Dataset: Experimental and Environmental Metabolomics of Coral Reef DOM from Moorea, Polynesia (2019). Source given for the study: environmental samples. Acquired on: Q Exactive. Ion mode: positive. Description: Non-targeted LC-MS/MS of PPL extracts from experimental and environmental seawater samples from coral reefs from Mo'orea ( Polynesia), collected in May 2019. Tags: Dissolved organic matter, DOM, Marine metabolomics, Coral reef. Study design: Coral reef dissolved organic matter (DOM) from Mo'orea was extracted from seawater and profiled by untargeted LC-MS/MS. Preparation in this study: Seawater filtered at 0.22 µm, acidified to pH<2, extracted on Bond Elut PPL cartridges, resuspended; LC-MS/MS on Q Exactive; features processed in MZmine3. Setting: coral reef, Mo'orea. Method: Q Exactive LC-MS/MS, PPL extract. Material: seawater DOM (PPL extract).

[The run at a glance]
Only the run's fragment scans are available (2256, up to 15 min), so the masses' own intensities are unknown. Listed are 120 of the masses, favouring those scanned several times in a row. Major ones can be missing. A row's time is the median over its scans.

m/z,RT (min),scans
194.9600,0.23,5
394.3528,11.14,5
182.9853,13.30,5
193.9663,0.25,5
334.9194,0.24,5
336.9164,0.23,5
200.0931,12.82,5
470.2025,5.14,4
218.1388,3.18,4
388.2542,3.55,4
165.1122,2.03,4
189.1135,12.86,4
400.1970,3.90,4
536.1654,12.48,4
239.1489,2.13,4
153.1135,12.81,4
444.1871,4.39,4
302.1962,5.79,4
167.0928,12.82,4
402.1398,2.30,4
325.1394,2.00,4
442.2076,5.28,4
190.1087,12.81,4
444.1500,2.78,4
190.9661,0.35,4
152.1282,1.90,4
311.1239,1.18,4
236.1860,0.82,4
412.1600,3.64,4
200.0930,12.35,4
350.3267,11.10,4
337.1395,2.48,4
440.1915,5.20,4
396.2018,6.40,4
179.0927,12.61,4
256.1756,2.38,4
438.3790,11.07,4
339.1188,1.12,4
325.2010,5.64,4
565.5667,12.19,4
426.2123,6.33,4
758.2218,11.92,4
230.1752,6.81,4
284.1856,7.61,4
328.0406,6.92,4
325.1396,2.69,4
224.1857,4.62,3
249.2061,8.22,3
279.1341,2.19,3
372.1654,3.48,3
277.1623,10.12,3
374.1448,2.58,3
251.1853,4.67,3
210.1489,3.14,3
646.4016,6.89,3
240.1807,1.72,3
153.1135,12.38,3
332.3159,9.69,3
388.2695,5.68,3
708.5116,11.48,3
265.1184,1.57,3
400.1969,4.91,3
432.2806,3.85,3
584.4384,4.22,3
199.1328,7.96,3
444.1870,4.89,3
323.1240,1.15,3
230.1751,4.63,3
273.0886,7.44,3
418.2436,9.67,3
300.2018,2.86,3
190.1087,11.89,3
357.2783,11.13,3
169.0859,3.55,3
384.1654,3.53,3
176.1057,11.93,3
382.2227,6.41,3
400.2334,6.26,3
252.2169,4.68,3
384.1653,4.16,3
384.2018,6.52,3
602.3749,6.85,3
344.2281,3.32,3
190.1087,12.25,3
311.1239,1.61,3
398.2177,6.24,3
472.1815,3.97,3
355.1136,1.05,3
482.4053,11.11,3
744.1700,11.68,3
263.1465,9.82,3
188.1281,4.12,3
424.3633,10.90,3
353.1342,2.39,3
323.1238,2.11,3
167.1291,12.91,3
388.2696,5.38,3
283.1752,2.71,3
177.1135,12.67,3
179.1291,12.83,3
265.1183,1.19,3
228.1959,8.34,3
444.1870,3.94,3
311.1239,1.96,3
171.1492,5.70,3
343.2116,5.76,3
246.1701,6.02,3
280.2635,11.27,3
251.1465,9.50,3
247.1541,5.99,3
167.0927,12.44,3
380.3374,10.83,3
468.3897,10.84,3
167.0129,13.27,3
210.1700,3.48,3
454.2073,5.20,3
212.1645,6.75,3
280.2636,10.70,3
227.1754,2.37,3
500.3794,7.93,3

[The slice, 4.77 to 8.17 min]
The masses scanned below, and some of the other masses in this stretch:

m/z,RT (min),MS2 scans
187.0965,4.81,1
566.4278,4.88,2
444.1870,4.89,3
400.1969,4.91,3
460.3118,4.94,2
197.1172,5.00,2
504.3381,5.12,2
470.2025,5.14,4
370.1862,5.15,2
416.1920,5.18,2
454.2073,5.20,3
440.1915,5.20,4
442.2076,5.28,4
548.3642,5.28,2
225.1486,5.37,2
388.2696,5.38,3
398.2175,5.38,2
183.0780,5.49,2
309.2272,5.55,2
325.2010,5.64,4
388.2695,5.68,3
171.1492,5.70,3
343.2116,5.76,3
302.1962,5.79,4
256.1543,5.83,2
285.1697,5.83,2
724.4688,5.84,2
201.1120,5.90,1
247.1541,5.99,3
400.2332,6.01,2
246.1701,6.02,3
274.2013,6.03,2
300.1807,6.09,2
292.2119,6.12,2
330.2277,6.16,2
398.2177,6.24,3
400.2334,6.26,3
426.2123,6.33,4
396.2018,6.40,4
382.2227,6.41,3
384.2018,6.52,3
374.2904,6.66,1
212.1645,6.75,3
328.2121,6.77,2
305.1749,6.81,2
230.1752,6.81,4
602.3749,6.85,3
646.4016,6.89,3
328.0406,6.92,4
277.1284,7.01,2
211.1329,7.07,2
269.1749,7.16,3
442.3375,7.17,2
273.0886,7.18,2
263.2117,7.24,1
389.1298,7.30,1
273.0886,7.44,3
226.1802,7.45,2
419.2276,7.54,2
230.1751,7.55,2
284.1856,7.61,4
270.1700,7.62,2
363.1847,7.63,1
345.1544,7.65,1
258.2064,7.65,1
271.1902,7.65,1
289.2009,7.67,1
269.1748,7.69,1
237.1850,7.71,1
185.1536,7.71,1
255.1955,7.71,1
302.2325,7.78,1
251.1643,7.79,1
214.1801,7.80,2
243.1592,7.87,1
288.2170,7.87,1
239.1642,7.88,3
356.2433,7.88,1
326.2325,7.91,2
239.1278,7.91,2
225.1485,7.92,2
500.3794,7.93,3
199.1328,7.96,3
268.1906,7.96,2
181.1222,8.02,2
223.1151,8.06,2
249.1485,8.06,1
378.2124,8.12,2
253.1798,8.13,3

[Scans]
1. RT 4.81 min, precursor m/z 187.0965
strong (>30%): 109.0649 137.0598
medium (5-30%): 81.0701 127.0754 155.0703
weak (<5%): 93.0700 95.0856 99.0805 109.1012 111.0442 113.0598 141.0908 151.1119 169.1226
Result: Composition C9H15O4+; not identified further.
Peak formulas, by exact mass:
  81.0701: C6H9+ (C3H6O4 lost)
  95.0856: C7H11+ (C2H4O4 lost)
  109.0649: C7H9O+ (C2H6O3 lost)
  109.1012: C8H13+ (CH2O4 lost)
  111.0442: C6H7O2+ (C3H8O2 lost)
  127.0754: C7H11O2+ (C2H4O2 lost)
  137.0598: C8H9O2+
  155.0703: C8H11O3+ (CH4O lost)

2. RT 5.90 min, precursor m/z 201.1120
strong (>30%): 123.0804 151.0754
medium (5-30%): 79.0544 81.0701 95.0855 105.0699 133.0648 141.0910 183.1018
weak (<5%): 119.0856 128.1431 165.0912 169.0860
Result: Likely formula C10H16O4 ([M+H]+, ion C10H17O4+).
Peak formulas, by exact mass:
  79.0544: C6H7+ (C4H10O4 lost)
  81.0701: C6H9+ (C4H8O4 lost)
  95.0855: C7H11+ (C3H6O4 lost)
  105.0699: C8H9+
  123.0804: C8H11O+ (C2H6O3 lost)
  133.0648: C9H9O+
  141.0910: C8H13O2+ (C2H4O2 lost)
  151.0754: C9H11O2+
  169.0860: C9H13O3+ (CH4O lost)
  183.1018: C10H15O3+ (H2O lost)
Chance of each structure for C10H16O4 [M+H]+:
  COC(=O)C1C(CC=O)CC(O)C1C 0.13
  COC(=O)C1CC2CCC1C(O)C2O 0.05
  2-(4-methoxycarbonylcyclohexyl)acetic acid, COC(=O)C1CCC(CC(=O)O)CC1 0.04
  methyl 5-(5-oxooxolan-2-yl)pentanoate, COC(=O)CCCCC1CCC(=O)O1 0.03
  other 0.75

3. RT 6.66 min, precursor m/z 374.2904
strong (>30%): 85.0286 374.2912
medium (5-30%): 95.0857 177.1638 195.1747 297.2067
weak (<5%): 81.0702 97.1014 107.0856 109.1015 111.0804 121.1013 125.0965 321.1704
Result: acylcarnitine; CAR 13:0;O; C20H39NO5; [M+H]+.
Peak formulas, by exact mass:
  81.0702: C6H9+
  85.0286: C4H5O2+
  95.0857: C7H11+
  97.1014: C7H13+
  107.0856: C8H11+
  121.1013: C9H13+
  177.1638: C13H21+
  195.1747: C13H23O+ (C7H17NO4 lost)
  297.2067: C17H29O4+
  374.2912: precursor

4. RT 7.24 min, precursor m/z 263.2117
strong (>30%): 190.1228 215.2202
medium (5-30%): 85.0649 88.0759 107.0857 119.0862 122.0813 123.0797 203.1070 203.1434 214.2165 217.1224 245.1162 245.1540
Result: Best ion formula, uncertain: C16H27N2O+. Another ion of the same compound would help confirm this.

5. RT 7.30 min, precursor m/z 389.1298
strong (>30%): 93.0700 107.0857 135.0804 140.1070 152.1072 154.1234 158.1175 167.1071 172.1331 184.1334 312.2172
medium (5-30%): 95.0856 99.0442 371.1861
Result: By mass alone: 172.1331 C9H18NO2+, 167.1071 C10H15O2+, 158.1175 C8H16NO2+, 152.1072 C9H14NO+, 140.1070 C8H14NO+, 135.0804 C9H11O+, 107.0857 C8H11+, 99.0442 C5H7O2+, 95.0856 C7H11+, 93.0700 C7H9+. Ranked ion formulas (unconfirmed): C23H18FN2O3+, score 0.10. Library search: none.

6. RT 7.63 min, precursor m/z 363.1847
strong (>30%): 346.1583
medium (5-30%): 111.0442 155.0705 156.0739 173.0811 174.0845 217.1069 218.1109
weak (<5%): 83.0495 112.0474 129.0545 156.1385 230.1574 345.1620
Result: Composition C16H28NO8+; not identified further. The selected precursor is its M+1 isotope peak.

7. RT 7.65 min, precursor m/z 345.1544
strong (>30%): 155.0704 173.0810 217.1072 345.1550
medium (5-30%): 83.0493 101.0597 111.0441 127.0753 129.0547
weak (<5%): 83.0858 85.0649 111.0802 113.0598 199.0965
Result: Composition C16H25O8+; not identified further.
Peak formulas, by exact mass:
  83.0493: C5H7O+
  101.0597: C5H9O2+
  111.0441: C6H7O2+
  127.0753: C7H11O2+
  129.0547: C6H9O3+
  155.0704: C8H11O3+ (C8H14O5 lost)
  173.0810: C8H13O4+ (C8H12O4 lost)
  217.1072: C10H17O5+ (C6H8O3 lost)
  345.1550: precursor

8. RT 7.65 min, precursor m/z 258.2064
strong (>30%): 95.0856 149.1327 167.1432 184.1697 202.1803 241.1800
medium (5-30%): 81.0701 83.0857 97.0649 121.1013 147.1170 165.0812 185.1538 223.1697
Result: Composition C14H28NO3+; not identified further.
Peak formulas, by exact mass:
  81.0701: C6H9+ (C8H19NO3 lost)
  83.0857: C6H11+ (C8H17NO3 lost)
  95.0856: C7H11+ (C7H17NO3 lost)
  97.0649: C6H9O+ (C8H19NO2 lost)
  121.1013: C9H13+
  147.1170: C11H15+
  149.1327: C11H17+
  167.1432: C11H19O+ (C3H9NO2 lost)
  184.1697: C11H22NO+ (C3H6O2 lost)
  185.1538: C11H21O2+ (C3H7NO lost)
  202.1803: C11H24NO2+ (C3H4O lost)
  223.1697: C14H23O2+ (H2O + NH3 lost)
  241.1800: C14H25O3+ (NH3 lost)

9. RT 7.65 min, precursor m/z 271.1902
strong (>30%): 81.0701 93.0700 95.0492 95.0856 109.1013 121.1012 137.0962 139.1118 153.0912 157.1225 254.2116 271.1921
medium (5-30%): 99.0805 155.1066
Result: Composition C15H27O4+; not identified further.
Peak formulas, by exact mass:
  81.0701: C6H9+ (C9H18O4 lost)
  93.0700: C7H9+ (C8H18O4 lost)
  95.0492: C6H7O+ (C9H20O3 lost)
  95.0856: C7H11+ (C8H16O4 lost)
  99.0805: C6H11O+ (C9H16O3 lost)
  109.1013: C8H13+ (C7H14O4 lost)
  121.1012: C9H13+ (C6H14O4 lost)
  137.0962: C9H13O+ (C6H14O3 lost)
  139.1118: C9H15O+ (C6H12O3 lost)
  153.0912: C9H13O2+ (C6H14O2 lost)
  155.1066: C9H15O2+ (C6H12O2 lost)
  157.1225: C9H17O2+ (C6H10O2 lost)
  271.1921: precursor

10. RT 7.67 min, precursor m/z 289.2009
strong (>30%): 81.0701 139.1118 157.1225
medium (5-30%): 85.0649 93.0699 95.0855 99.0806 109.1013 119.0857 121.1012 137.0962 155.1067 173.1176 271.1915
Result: Composition C15H29O5+; not identified further.
Peak formulas, by exact mass:
  81.0701: C6H9+
  85.0649: C5H9O+
  93.0699: C7H9+
  95.0855: C7H11+ (C8H18O5 lost)
  99.0806: C6H11O+ (C9H18O4 lost)
  109.1013: C8H13+ (C7H16O5 lost)
  119.0857: C9H11+
  121.1012: C9H13+
  137.0962: C9H13O+
  139.1118: C9H15O+ (C6H14O4 lost)
  155.1067: C9H15O2+ (C6H14O3 lost)
  157.1225: C9H17O2+ (C6H12O3 lost)
  173.1176: C9H17O3+ (C6H12O2 lost)
  271.1915: C15H27O4+ (H2O lost)

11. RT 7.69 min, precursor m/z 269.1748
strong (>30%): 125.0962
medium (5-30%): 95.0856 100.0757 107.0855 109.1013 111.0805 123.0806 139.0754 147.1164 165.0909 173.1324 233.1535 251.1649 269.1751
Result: Composition C15H25O4+; not identified further.
Peak formulas, by exact mass:
  95.0856: C7H11+ (C8H14O4 lost)
  107.0855: C8H11+ (C7H14O4 lost)
  109.1013: C8H13+ (C7H12O4 lost)
  111.0805: C7H11O+ (C8H14O3 lost)
  123.0806: C8H11O+ (C7H14O3 lost)
  125.0962: C8H13O+ (C7H12O3 lost)
  139.0754: C8H11O2+ (C7H14O2 lost)
  147.1164: C11H15+ (C4H10O4 lost)
  165.0909: C10H13O2+ (C5H12O2 lost)
  173.1324: C13H17+
  233.1535: C15H21O2+ (2 H2O lost)
  251.1649: C15H23O3+ (H2O lost)
  269.1751: precursor

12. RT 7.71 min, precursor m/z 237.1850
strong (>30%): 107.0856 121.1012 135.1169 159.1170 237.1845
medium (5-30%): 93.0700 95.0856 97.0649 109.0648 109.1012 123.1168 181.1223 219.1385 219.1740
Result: Composition C15H25O2+; not identified further.
Peak formulas, by exact mass:
  93.0700: C7H9+ (C8H16O2 lost)
  95.0856: C7H11+ (C8H14O2 lost)
  97.0649: C6H9O+ (C9H16O lost)
  107.0856: C8H11+ (C7H14O2 lost)
  109.0648: C7H9O+ (C8H16O lost)
  109.1012: C8H13+ (C7H12O2 lost)
  121.1012: C9H13+ (C6H12O2 lost)
  123.1168: C9H15+ (C6H10O2 lost)
  135.1169: C10H15+ (C5H10O2 lost)
  159.1170: C12H15+
  181.1223: C11H17O2+ (C4H8 lost)
  219.1740: C15H23O+ (H2O lost)
  237.1845: precursor

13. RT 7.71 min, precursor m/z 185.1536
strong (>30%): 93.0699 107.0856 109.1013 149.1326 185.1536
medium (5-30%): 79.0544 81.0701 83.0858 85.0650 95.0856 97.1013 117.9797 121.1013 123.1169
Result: Likely formula C11H20O2 ([M+H]+, ion C11H21O2+).
Peak formulas, by exact mass:
  79.0544: C6H7+
  81.0701: C6H9+ (C5H12O2 lost)
  83.0858: C6H11+ (C5H10O2 lost)
  85.0650: C5H9O+ (C6H12O lost)
  93.0699: C7H9+
  95.0856: C7H11+ (C4H10O2 lost)
  97.1013: C7H13+ (C4H8O2 lost)
  107.0856: C8H11+
  109.1013: C8H13+ (C3H8O2 lost)
  121.1013: C9H13+
  123.1169: C9H15+ (C2H6O2 lost)
  149.1326: C11H17+ (2 H2O lost)
  185.1536: precursor

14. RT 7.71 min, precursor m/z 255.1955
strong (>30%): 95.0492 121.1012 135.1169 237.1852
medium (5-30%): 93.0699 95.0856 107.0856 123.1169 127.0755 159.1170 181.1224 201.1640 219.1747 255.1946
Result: Likely formula C15H26O3 ([M+H]+, ion C15H27O3+).
Peak formulas, by exact mass:
  93.0699: C7H9+ (C8H18O3 lost)
  95.0492: C6H7O+ (C9H20O2 lost)
  95.0856: C7H11+ (C8H16O3 lost)
  107.0856: C8H11+ (C7H16O3 lost)
  121.1012: C9H13+ (C6H14O3 lost)
  123.1169: C9H15+ (C6H12O3 lost)
  127.0755: C7H11O2+ (C8H16O lost)
  135.1169: C10H15+ (C5H12O3 lost)
  159.1170: C12H15+
  181.1224: C11H17O2+ (C4H10O lost)
  201.1640: C15H21+ (3 H2O lost)
  219.1747: C15H23O+ (2 H2O lost)
  237.1852: C15H25O2+ (H2O lost)
  255.1946: precursor

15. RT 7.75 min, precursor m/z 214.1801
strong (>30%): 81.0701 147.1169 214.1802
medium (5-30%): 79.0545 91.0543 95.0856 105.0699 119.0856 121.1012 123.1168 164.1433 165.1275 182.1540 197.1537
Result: Composition C12H24NO2+; not identified further.
Peak formulas, by exact mass:
  79.0545: C6H7+
  81.0701: C6H9+ (C6H15NO2 lost)
  91.0543: C7H7+
  95.0856: C7H11+ (C5H13NO2 lost)
  105.0699: C8H9+
  119.0856: C9H11+
  121.1012: C9H13+
  123.1168: C9H15+ (C3H9NO2 lost)
  147.1169: C11H15+
  164.1433: C11H18N+
  165.1275: C11H17O+
  182.1540: C11H20NO+ (CH4O lost)
  197.1537: C12H21O2+ (NH3 lost)
  214.1802: precursor

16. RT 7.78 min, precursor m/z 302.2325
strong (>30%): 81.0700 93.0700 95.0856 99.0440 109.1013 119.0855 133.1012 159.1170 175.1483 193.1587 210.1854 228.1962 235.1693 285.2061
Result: Composition C16H32NO4+; not identified further.
Peak formulas, by exact mass:
  81.0700: C6H9+
  93.0700: C7H9+
  95.0856: C7H11+
  99.0440: C5H7O2+
  109.1013: C8H13+ (C8H19NO4 lost)
  119.0855: C9H11+
  133.1012: C10H13+
  159.1170: C12H15+
  175.1483: C13H19+
  193.1587: C13H21O+
  210.1854: C13H24NO+ (C3H8O3 lost)
  228.1962: C13H26NO2+ (C3H6O2 lost)
  235.1693: C15H23O2+
  285.2061: C16H29O4+ (NH3 lost)

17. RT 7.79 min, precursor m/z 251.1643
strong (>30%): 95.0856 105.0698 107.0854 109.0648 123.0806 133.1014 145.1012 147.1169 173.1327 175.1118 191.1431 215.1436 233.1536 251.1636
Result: Likely formula C15H22O3 ([M+H]+, ion C15H23O3+).
Peak formulas, by exact mass:
  95.0856: C7H11+ (C8H12O3 lost)
  105.0698: C8H9+ (C7H14O3 lost)
  107.0854: C8H11+ (C7H12O3 lost)
  109.0648: C7H9O+ (C8H14O2 lost)
  123.0806: C8H11O+ (C7H12O2 lost)
  133.1014: C10H13+ (C5H10O3 lost)
  145.1012: C11H13+ (C4H10O3 lost)
  147.1169: C11H15+ (C4H8O3 lost)
  173.1327: C13H17+ (C2H6O3 lost)
  175.1118: C12H15O+ (C3H8O2 lost)
  191.1431: C13H19O+ (C2H4O2 lost)
  215.1436: C15H19O+ (2 H2O lost)
  233.1536: C15H21O2+ (H2O lost)
  251.1636: precursor

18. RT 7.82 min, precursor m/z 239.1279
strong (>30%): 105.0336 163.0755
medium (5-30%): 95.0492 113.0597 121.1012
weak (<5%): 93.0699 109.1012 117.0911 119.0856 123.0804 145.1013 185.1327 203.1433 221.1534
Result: Likely formula C13H18O4 ([M+H]+, ion C13H19O4+).
Peak formulas, by exact mass:
  95.0492: C6H7O+ (C7H12O3 lost)
  105.0336: C7H5O+ (C6H14O3 lost)
  113.0597: C6H9O2+ (C7H10O2 lost)
  121.1012: C9H13+ (C4H6O4 lost)
  163.0755: C10H11O2+ (C3H8O2 lost)

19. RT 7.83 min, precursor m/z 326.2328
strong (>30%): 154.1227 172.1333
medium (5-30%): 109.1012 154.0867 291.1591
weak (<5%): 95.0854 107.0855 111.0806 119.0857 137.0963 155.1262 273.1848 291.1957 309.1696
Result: Composition C18H32NO4+; not identified further.
Peak formulas, by exact mass:
  109.1012: C8H13+
  111.0806: C7H11O+
  137.0963: C9H13O+ (C9H19NO3 lost)
  154.0867: C8H12NO2+ (C10H20O2 lost)
  154.1227: C9H16NO+ (C9H16O3 lost)
  172.1333: C9H18NO2+ (C9H14O2 lost)
  273.1848: C18H25O2+ (2 H2O + NH3 lost)
  291.1957: C18H27O3+ (H2O + NH3 lost)

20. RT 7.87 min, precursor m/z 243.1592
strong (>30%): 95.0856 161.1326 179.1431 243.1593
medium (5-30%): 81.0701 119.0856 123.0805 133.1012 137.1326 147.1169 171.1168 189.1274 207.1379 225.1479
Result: Composition C13H23O4+; not identified further.
Peak formulas, by exact mass:
  81.0701: C6H9+ (C7H14O4 lost)
  95.0856: C7H11+ (C6H12O4 lost)
  119.0856: C9H11+
  123.0805: C8H11O+ (C5H12O3 lost)
  133.1012: C10H13+
  137.1326: C10H17+ (C3H6O4 lost)
  147.1169: C11H15+
  161.1326: C12H17+
  171.1168: C13H15+
  179.1431: C12H19O+ (CH2O2 + H2O lost)
  189.1274: C13H17O+ (3 H2O lost)
  207.1379: C13H19O2+ (2 H2O lost)
  225.1479: C13H21O3+ (H2O lost)
  243.1593: precursor

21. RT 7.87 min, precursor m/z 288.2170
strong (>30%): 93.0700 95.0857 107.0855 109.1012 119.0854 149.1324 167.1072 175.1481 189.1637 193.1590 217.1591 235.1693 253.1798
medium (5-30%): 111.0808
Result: Composition C15H30NO4+; not identified further.
Peak formulas, by exact mass:
  93.0700: C7H9+
  95.0857: C7H11+ (C8H19NO4 lost)
  107.0855: C8H11+
  109.1012: C8H13+ (C7H17NO4 lost)
  111.0808: C7H11O+ (C8H19NO3 lost)
  119.0854: C9H11+
  149.1324: C11H17+
  175.1481: C13H19+
  189.1637: C14H21+
  193.1590: C13H21O+
  217.1591: C15H21O+
  235.1693: C15H23O2+ (2 H2O + NH3 lost)
  253.1798: C15H25O3+ (H2O + NH3 lost)

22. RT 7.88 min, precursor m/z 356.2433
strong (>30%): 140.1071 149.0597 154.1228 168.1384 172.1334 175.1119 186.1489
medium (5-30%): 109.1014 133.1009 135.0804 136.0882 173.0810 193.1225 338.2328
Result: Likely formula C19H33NO5 ([M+H]+, ion C19H34NO5+).
Peak formulas, by exact mass:
  109.1014: C8H13+
  133.1009: C10H13+
  135.0804: C9H11O+
  136.0882: C9H12O+•
  140.1071: C8H14NO+
  149.0597: C9H9O2+
  154.1228: C9H16NO+
  168.1384: C10H18NO+ (C9H16O4 lost)
  172.1334: C9H18NO2+ (C10H16O3 lost)
  173.0810: C8H13O4+ (C11H21NO lost)
  175.1119: C12H15O+
  186.1489: C10H20NO2+ (C9H14O3 lost)
  193.1225: C12H17O2+ (C7H17NO3 lost)
  338.2328: C19H32NO4+ (H2O lost)

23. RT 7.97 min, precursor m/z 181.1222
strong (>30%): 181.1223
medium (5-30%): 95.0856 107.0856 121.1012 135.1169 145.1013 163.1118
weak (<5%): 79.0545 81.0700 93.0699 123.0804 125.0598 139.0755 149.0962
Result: Dihydroactinidiolide, C11H16O2, [M+H]+, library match (level 2). SMILES CC12CCCC(C)(C)C1=CC(=O)O2.
Peak formulas, by exact mass:
  79.0545: C6H7+ (C5H10O2 lost)
  81.0700: C6H9+ (C5H8O2 lost)
  93.0699: C7H9+ (C4H8O2 lost)
  95.0856: C7H11+ (C4H6O2 lost)
  107.0856: C8H11+ (C3H6O2 lost)
  121.1012: C9H13+ (C2H4O2 lost)
  123.0804: C8H11O+ (C3H6O lost)
  125.0598: C7H9O2+ (C4H8 lost)
  135.1169: C10H15+ (CH2O2 lost)
  139.0755: C8H11O2+ (C3H6 lost)
  145.1013: C11H13+ (2 H2O lost)
  163.1118: C11H15O+ (H2O lost)
  181.1223: precursor

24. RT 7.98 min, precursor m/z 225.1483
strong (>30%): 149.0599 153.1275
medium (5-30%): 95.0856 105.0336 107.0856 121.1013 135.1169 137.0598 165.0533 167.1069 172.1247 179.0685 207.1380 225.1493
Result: Composition C13H21O3+; not identified further.
Peak formulas, by exact mass:
  95.0856: C7H11+ (C6H10O3 lost)
  105.0336: C7H5O+
  107.0856: C8H11+ (C5H10O3 lost)
  121.1013: C9H13+ (C4H8O3 lost)
  135.1169: C10H15+ (C3H6O3 lost)
  137.0598: C8H9O2+ (C5H12O lost)
  153.1275: C10H17O+ (C3H4O2 lost)
  167.1069: C10H15O2+ (C3H6O lost)
  172.1247: C13H16+•
  207.1380: C13H19O2+ (H2O lost)
  225.1493: precursor

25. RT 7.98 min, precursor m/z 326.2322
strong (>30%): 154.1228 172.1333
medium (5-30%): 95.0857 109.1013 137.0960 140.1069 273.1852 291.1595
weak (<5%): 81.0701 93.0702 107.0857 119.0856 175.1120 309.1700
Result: Composition C18H32NO4+; not identified further.
Peak formulas, by exact mass:
  81.0701: C6H9+
  93.0702: C7H9+
  95.0857: C7H11+
  107.0857: C8H11+
  109.1013: C8H13+
  119.0856: C9H11+
  137.0960: C9H13O+ (C9H19NO3 lost)
  140.1069: C8H14NO+ (C10H18O3 lost)
  154.1228: C9H16NO+ (C9H16O3 lost)
  172.1333: C9H18NO2+ (C9H14O2 lost)
  175.1120: C12H15O+
  273.1852: C18H25O2+ (2 H2O + NH3 lost)

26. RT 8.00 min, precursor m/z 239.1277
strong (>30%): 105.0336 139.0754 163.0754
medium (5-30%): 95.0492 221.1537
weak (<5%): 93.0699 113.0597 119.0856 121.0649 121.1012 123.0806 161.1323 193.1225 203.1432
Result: Likely formula C13H18O4 ([M+H]+, ion C13H19O4+). Class: Benzene and substituted derivatives.
Peak formulas, by exact mass:
  93.0699: C7H9+ (C6H10O4 lost)
  95.0492: C6H7O+ (C7H12O3 lost)
  105.0336: C7H5O+ (C6H14O3 lost)
  121.0649: C8H9O+ (C5H10O3 lost)
  139.0754: C8H11O2+ (C5H8O2 lost)
  163.0754: C10H11O2+ (C3H8O2 lost)

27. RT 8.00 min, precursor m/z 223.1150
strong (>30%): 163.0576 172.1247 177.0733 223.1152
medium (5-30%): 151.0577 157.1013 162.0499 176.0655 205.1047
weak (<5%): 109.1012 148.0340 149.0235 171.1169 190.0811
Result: Composition C13H19OS+; not identified further.
Peak formulas, by exact mass:
  151.0577: C9H11S+ (C4H8O lost)
  157.1013: C12H13+
  163.0576: C10H11S+ (C3H8O lost)
  172.1247: C13H16+•
  176.0655: C11H12S+•
  177.0733: C11H13S+ (C2H6O lost)
  205.1047: C13H17S+ (H2O lost)
  223.1152: precursor

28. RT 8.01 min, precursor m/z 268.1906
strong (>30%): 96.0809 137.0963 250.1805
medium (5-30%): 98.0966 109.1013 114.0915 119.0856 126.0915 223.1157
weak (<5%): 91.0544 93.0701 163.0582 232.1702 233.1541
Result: Composition C15H26NO3+; not identified further.
Peak formulas, by exact mass:
  96.0809: C6H10N+ (C9H16O3 lost)
  98.0966: C6H12N+ (C9H14O3 lost)
  109.1013: C8H13+ (C7H13NO3 lost)
  114.0915: C6H12NO+ (C9H14O2 lost)
  119.0856: C9H11+ (C6H15NO3 lost)
  126.0915: C7H12NO+ (C8H14O2 lost)
  137.0963: C9H13O+ (C6H13NO2 lost)
  233.1541: C15H21O2+ (H2O + NH3 lost)
  250.1805: C15H24NO2+ (H2O lost)
Chance of each structure for C15H25NO3 [M+H]+:
  2-[1-[(2-oxoazepan-1-yl)methyl]cyclohexyl]acetic acid, O=C(O)CC1(CN2CCCCCC2=O)CCCCC1 0.25
  other 0.75

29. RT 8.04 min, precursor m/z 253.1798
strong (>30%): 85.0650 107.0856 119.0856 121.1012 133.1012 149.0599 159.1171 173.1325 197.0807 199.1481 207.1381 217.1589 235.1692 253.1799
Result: Composition C15H25O3+; not identified further.
Peak formulas, by exact mass:
  85.0650: C5H9O+ (C10H16O2 lost)
  107.0856: C8H11+ (C7H14O3 lost)
  119.0856: C9H11+ (C6H14O3 lost)
  121.1012: C9H13+ (C6H12O3 lost)
  133.1012: C10H13+ (C5H12O3 lost)
  159.1171: C12H15+
  173.1325: C13H17+
  199.1481: C15H19+ (3 H2O lost)
  207.1381: C13H19O2+ (C2H6O lost)
  217.1589: C15H21O+ (2 H2O lost)
  235.1692: C15H23O2+ (H2O lost)
  253.1799: precursor

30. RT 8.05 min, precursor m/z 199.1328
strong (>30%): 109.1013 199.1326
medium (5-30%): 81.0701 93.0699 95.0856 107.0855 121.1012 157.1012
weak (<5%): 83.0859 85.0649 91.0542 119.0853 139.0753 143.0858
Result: Composition C11H19O3+; not identified further.
Peak formulas, by exact mass:
  81.0701: C6H9+ (C5H10O3 lost)
  83.0859: C6H11+ (C5H8O3 lost)
  85.0649: C5H9O+ (C6H10O2 lost)
  91.0542: C7H7+
  93.0699: C7H9+ (C4H10O3 lost)
  95.0856: C7H11+ (C4H8O3 lost)
  107.0855: C8H11+ (C3H8O3 lost)
  109.1013: C8H13+ (C3H6O3 lost)
  119.0853: C9H11+
  121.1012: C9H13+ (C2H6O3 lost)
  139.0753: C8H11O2+ (C3H8O lost)
  199.1326: precursor

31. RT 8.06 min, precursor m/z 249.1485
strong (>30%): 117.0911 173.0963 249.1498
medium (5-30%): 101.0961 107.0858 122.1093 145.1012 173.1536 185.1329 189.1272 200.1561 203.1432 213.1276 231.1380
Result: Composition C15H21O3+; not identified further.
Peak formulas, by exact mass:
  101.0961: C6H13O+ (C9H8O2 lost)
  107.0858: C8H11+ (C7H10O3 lost)
  117.0911: C6H13O2+ (C9H8O lost)
  145.1012: C11H13+ (C4H8O3 lost)
  173.0963: C12H13O+ (C3H8O2 lost)
  185.1329: C14H17+ (CH2O2 + H2O lost)
  189.1272: C13H17O+ (C2H4O2 lost)
  203.1432: C14H19O+ (CH2O2 lost)
  213.1276: C15H17O+ (2 H2O lost)
  231.1380: C15H19O2+ (H2O lost)
  249.1498: precursor

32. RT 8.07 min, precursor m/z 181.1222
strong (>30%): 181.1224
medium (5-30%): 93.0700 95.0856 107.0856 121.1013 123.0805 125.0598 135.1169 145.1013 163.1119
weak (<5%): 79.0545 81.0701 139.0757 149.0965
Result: Level 2: Dihydroactinidiolide | C11H16O2 | [M+H]+ | CC1(C)CCCC2(C)OC(=O)C=C12.
Peak formulas, by exact mass:
  79.0545: C6H7+ (C5H10O2 lost)
  81.0701: C6H9+ (C5H8O2 lost)
  93.0700: C7H9+ (C4H8O2 lost)
  95.0856: C7H11+ (C4H6O2 lost)
  107.0856: C8H11+ (C3H6O2 lost)
  121.1013: C9H13+ (C2H4O2 lost)
  123.0805: C8H11O+ (C3H6O lost)
  125.0598: C7H9O2+ (C4H8 lost)
  135.1169: C10H15+ (CH2O2 lost)
  139.0757: C8H11O2+ (C3H6 lost)
  145.1013: C11H13+ (2 H2O lost)
  163.1119: C11H15O+ (H2O lost)
  181.1224: precursor

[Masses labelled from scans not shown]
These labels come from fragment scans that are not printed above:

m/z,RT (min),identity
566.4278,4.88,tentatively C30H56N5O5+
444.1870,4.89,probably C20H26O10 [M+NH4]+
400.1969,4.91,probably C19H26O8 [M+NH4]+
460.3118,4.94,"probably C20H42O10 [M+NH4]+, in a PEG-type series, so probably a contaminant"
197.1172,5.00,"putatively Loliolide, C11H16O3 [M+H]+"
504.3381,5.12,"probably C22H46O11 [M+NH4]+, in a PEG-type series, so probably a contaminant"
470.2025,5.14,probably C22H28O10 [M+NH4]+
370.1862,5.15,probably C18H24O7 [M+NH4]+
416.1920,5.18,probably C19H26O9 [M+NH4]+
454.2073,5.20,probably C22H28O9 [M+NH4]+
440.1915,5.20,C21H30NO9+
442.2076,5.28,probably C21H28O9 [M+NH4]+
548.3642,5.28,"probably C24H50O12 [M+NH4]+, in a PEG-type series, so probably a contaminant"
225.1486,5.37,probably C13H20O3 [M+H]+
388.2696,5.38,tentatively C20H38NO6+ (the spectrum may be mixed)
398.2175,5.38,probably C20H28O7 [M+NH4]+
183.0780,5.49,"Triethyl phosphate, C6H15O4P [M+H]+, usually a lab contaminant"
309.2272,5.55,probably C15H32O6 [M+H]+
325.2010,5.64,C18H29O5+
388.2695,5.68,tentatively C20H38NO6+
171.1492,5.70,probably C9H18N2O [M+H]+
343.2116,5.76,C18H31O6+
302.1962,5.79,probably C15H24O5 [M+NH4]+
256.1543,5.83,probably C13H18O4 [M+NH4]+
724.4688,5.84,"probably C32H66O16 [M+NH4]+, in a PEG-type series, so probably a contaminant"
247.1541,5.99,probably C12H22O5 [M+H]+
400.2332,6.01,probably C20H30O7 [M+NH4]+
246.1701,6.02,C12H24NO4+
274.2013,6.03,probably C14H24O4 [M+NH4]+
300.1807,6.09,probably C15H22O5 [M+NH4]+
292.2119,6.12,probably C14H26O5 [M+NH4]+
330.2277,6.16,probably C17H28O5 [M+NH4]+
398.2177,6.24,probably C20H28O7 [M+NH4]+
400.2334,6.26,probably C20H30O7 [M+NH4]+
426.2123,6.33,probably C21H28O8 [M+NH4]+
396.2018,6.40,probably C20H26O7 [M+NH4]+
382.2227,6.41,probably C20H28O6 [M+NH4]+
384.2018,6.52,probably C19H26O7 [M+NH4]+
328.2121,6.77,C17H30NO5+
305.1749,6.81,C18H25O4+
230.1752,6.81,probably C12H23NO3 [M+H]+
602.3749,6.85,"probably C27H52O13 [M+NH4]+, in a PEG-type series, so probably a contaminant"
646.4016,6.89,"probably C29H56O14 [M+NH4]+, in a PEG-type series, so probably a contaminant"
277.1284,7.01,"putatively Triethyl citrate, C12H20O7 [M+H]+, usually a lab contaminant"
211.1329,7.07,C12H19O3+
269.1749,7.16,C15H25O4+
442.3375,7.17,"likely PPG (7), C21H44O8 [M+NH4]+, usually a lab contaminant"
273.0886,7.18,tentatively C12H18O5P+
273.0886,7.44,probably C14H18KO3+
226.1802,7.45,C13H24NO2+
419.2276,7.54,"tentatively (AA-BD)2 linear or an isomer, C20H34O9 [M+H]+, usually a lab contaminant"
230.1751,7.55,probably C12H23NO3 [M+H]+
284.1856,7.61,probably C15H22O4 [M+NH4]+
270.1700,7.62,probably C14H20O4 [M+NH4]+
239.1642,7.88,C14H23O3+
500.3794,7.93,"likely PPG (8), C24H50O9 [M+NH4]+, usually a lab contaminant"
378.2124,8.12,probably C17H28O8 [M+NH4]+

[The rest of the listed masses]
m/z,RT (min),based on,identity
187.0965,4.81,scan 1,C9H15O4+
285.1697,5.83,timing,probably [M+H]+ of the molecule that gives 302.1962 (C15H24O5)
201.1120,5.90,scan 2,probably C10H16O4 [M+H]+
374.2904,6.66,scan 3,"CAR 13:0;O, C20H39NO5 [M+H]+"
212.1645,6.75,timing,probably [M+H-H2O]+ of the molecule that gives 230.1752 (C12H23NO3)
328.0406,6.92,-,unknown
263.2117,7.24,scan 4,tentatively C16H27N2O+
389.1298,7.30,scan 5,unknown
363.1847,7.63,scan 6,perhaps an isotope peak of C16H28NO8+
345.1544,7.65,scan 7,C16H25O8+
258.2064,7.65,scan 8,C14H28NO3+
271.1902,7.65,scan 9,C15H27O4+
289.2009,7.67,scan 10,C15H29O5+
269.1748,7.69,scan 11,C15H25O4+
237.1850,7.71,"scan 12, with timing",probably [M+H-H2O]+ of the molecule that gives 255.1955 (C15H26O3)
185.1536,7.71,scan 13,probably C11H20O2 [M+H]+
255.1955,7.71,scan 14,probably C15H26O3 [M+H]+
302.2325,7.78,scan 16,C16H32NO4+
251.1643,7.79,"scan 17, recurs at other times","probably C15H22O3 [M+H]+ (perhaps background, or a peak's tail)"
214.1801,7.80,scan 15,C12H24NO2+
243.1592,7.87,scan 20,C13H23O4+
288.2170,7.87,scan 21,C15H30NO4+
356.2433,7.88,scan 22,probably C19H33NO5 [M+H]+
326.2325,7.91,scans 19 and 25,C18H32NO4+
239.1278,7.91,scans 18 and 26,probably C13H18O4 [M+H]+
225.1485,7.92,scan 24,C13H21O3+
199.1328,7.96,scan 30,C11H19O3+
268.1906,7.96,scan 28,C15H26NO3+
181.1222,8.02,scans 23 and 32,"putatively Dihydroactinidiolide, C11H16O2 [M+H]+"
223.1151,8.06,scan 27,C13H19OS+
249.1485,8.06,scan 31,C15H21O3+
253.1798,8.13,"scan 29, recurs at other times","C15H25O3+ (perhaps background, or a peak's tail)"

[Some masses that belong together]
- At 5.79 min, 2 masses probably come from one molecule, C15H24O5: 302.1962 [M+NH4]+ and 285.1697 [M+H]+.
- At 6.81 min, 2 masses probably come from one molecule, C12H23NO3: 230.1752 [M+H]+ and 212.1645 [M+H-H2O]+.
- At 7.71 min, 2 masses probably come from one molecule, C15H26O3: 255.1955 [M+H]+ and 237.1850 [M+H-H2O]+.